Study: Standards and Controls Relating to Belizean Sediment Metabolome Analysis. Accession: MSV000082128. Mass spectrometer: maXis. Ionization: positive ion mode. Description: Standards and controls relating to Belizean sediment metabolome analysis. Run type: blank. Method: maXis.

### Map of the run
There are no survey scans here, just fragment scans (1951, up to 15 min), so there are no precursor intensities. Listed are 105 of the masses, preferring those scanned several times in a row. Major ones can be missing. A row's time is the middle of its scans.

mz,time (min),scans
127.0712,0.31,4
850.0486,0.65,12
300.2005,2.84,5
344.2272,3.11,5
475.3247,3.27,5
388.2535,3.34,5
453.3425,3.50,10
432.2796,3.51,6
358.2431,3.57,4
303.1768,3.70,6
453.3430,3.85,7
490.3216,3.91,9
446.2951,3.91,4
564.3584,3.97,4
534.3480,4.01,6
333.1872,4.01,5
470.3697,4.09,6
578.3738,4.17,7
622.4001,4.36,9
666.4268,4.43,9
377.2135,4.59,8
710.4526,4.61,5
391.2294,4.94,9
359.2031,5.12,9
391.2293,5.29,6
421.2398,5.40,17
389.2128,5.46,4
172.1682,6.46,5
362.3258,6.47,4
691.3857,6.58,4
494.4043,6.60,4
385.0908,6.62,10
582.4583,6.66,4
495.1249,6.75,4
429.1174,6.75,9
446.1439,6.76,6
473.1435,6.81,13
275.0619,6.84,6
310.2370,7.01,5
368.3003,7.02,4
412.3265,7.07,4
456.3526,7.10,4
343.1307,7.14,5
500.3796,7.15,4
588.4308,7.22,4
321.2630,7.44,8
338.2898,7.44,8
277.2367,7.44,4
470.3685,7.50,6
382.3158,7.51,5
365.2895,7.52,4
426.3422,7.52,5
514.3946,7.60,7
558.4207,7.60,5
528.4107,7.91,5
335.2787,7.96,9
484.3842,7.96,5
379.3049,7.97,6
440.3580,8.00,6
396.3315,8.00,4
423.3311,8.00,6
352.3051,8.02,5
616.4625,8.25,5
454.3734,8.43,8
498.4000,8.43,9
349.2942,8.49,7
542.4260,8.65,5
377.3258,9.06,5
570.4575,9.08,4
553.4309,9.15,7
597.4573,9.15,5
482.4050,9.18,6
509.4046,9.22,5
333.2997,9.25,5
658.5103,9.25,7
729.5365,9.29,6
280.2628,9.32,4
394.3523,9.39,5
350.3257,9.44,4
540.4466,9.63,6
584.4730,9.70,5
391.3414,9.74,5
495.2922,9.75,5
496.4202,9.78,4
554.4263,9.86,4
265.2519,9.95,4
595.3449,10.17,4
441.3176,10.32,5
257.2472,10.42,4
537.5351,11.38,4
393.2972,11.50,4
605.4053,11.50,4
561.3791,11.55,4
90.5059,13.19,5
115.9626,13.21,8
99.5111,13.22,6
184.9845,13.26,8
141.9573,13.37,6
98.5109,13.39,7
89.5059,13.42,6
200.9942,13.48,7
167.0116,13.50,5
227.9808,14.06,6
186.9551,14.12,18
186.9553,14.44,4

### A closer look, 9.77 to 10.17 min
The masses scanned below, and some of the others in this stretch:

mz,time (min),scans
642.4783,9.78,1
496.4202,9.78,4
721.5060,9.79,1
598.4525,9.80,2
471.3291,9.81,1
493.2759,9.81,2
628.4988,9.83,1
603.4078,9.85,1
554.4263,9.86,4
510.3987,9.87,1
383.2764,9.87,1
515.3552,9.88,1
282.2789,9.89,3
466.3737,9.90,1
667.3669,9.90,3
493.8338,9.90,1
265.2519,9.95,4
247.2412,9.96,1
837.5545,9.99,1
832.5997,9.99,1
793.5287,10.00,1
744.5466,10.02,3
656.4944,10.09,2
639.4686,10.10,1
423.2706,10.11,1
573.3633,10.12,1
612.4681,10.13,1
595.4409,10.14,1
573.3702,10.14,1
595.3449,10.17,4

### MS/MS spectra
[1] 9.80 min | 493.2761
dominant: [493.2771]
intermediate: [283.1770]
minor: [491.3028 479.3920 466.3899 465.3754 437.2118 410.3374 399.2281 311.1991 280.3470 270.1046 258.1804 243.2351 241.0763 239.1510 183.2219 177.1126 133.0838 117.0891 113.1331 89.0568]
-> Precursor loses C4H8 to 437.2118.

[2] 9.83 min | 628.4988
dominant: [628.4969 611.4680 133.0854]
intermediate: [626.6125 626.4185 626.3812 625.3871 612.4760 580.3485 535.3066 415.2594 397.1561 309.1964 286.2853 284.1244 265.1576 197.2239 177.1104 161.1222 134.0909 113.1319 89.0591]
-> C32H70NO10+; most likely C32H66O10 as [M+NH4]+. No structure assigned.

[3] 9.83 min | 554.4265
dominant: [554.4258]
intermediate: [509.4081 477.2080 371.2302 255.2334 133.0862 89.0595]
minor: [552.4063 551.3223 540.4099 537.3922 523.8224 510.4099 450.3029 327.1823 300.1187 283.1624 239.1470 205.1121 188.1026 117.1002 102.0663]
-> Small ions: 89.0595 C4H9O2+.

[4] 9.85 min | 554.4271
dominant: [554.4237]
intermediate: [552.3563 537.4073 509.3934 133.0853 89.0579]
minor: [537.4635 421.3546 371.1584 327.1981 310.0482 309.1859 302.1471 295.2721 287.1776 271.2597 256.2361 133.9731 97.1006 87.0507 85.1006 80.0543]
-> Small ions: 133.0853 C6H13O3+, 97.1006 C7H13+, 85.1006 C6H13+.

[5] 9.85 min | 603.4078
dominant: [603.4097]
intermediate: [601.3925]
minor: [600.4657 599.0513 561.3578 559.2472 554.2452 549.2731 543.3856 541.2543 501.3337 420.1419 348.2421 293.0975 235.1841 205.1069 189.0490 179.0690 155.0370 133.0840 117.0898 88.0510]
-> Precursor loses C3H6 to 561.3578, C2H4O2 to 543.3856.

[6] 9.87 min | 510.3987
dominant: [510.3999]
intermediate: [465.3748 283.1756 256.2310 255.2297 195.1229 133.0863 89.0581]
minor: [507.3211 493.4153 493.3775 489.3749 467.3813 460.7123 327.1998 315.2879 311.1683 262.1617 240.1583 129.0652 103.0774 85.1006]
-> Precursor loses CH3NO to 465.3748. Small ions: 129.0652 C5H9N2O2+, 85.1006 C6H13+.

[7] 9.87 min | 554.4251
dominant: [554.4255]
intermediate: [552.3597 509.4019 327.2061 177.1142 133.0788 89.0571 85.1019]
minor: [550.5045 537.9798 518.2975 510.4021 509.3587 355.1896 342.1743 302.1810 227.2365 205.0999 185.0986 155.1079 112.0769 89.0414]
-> Best ion formula, uncertain: C28H60NO9+. The call may need more than this one scan.

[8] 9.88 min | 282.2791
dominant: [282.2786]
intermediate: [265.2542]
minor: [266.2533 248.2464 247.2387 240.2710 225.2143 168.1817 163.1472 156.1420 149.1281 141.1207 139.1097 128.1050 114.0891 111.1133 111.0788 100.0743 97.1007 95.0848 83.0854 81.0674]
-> The ion is C18H36NO+.

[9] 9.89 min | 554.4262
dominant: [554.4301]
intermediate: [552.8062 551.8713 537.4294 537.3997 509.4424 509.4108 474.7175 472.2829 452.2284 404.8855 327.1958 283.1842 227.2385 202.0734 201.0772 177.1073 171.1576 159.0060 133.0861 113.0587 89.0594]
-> Small ions: 113.0587 C6H9O2+, 89.0594 C4H9O2+.

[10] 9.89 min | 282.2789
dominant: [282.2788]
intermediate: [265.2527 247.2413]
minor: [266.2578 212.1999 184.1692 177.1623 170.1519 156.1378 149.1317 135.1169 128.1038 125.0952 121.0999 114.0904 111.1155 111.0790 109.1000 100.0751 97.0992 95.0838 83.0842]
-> The ion is C18H36NO+. Confidence 1.00.
Peaks:
83.0842 = C6H11+
100.0751 = C5H10NO+
109.1000 = C8H13+
111.0790 = C7H11O+
111.1155 = C8H15+
114.0904 = C6H12NO+
121.0999 = C9H13+
125.0952 = C8H13O+
149.1317 = C11H17+
156.1378 = C9H18NO+
170.1519 = C10H20NO+
184.1692 = C11H22NO+ (loss of C7H14)
212.1999 = C13H26NO+ (loss of C5H10)
247.2413 = C18H31+ (loss of H2O + NH3)
282.2788 = precursor

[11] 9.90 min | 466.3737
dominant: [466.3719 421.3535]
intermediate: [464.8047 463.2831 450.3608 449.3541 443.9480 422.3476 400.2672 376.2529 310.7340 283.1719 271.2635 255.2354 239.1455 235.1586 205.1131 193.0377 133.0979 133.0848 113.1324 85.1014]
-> Small ions: 133.0848 C6H13O3+.

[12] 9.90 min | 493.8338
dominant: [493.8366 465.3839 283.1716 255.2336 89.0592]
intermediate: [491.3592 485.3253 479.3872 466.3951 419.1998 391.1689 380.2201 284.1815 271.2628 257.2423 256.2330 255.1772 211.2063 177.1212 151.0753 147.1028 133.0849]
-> Small ions: 133.0849 C6H13O3+, 89.0592 C4H9O2+.

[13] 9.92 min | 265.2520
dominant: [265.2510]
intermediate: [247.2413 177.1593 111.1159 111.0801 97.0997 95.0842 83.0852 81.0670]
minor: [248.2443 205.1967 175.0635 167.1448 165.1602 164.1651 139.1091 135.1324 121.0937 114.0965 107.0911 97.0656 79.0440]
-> The ion is C18H33O+. This scan alone may not settle the call. Confidence 0.98.
Peaks:
83.0852 = C6H11+
95.0842 = C7H11+
97.0997 = C7H13+
111.0801 = C7H11O+
111.1159 = C8H15+
247.2413 = C18H31+ (loss of H2O)
265.2510 = precursor

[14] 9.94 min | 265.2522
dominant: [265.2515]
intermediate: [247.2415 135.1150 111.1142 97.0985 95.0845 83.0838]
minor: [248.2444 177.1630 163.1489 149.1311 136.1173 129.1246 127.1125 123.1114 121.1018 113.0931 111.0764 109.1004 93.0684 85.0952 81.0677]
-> The ion is C18H33O+. This scan alone may not settle the call.

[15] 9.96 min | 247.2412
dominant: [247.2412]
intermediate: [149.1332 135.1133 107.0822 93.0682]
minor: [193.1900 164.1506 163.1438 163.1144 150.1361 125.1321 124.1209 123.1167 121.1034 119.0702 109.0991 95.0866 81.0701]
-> The ion is C18H31+. Another ion of the same compound would help confirm this.

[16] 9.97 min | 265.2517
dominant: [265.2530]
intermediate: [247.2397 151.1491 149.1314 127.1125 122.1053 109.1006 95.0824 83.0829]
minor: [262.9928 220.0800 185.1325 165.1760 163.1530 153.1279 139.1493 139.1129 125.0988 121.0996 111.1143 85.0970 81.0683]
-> Precursor loses H2O to 247.2397. Small ions: 149.1314 C11H17+, 109.1006 C8H13+.

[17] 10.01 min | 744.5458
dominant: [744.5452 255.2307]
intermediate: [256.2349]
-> C37H78NO13+; most likely C37H74O13 as [M+NH4]+. No structure assigned. Confidence 0.88.
Candidates for C37H74O13 [M+NH4]+, with the chance of each:
0.20 CCCCCCCCCCCCCC(=O)OCCOCCOCCOCCOCCOCCOCCOCCOCCOCCOCCOC (in silico)
0.80 not listed
Peaks:
255.2307 = C16H31O2+
744.5452 = precursor

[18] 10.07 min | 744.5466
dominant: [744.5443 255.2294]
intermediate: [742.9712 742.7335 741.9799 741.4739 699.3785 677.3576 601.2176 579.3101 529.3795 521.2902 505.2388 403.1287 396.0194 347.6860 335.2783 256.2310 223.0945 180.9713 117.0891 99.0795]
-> C37H78NO13+; most likely C37H74O13 as [M+NH4]+. No structure assigned. This scan alone may not settle the call. Confidence 0.83.
Candidates for C37H74O13 [M+NH4]+, with the chance of each:
0.16 CCCCCCCCCCCCCC(=O)OCCOCCOCCOCCOCCOCCOCCOCCOCCOCCOCCOC (in silico)
0.84 not listed
Peaks:
99.0795 = C6H11O+
223.0945 = C12H15O4+
255.2294 = C16H31O2+
335.2783 = C18H39O5+
744.5443 = precursor

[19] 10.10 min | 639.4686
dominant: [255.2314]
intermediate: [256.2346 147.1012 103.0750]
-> Best ion formula, uncertain: C33H67O11+. Another ion of the same compound would help confirm this.

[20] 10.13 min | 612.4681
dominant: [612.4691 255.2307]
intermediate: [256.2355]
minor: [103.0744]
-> No annotation.

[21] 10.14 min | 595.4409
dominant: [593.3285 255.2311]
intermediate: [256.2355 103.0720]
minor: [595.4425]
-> The ion is C31H63O10+. Another ion of the same compound would help confirm this. Confidence 0.96.
Peaks:
255.2311 = C16H31O2+
595.4425 = precursor

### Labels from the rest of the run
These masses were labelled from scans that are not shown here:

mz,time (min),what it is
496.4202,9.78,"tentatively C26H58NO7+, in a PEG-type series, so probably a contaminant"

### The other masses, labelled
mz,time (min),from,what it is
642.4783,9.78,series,"likely a PEG-type polymer or detergent, one of a series 44.026 Da apart in neutral mass"
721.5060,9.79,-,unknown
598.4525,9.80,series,"likely a PEG-type polymer or detergent, one of a series 44.026 Da apart in neutral mass"
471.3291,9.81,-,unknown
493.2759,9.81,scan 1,unknown
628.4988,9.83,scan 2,"probably C32H66O10 [M+NH4]+, in a PEG-type series, so probably a contaminant"
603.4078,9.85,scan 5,unknown
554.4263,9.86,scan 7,"tentatively C28H60NO9+, in a PEG-type series, so probably a contaminant"
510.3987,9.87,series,"likely a PEG-type polymer or detergent, one of a series 44.026 Da apart in neutral mass"
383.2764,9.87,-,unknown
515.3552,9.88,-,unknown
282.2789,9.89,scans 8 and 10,probably C18H36NO+
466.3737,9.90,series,"likely a PEG-type polymer or detergent, one of a series 44.026 Da apart in neutral mass"
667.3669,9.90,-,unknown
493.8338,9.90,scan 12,unknown
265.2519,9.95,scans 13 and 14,probably C18H33O+
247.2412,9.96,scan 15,probably C18H31+
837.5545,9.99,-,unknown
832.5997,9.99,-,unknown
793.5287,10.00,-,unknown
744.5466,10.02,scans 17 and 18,probably C37H74O13 [M+NH4]+
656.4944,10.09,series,"likely a PEG-type polymer or detergent, one of a series 44.026 Da apart in neutral mass"
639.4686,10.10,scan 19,tentatively C33H67O11+
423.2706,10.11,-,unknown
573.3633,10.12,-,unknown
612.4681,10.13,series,"likely a PEG-type polymer or detergent, one of a series 44.026 Da apart in neutral mass"
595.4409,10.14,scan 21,probably C31H63O10+
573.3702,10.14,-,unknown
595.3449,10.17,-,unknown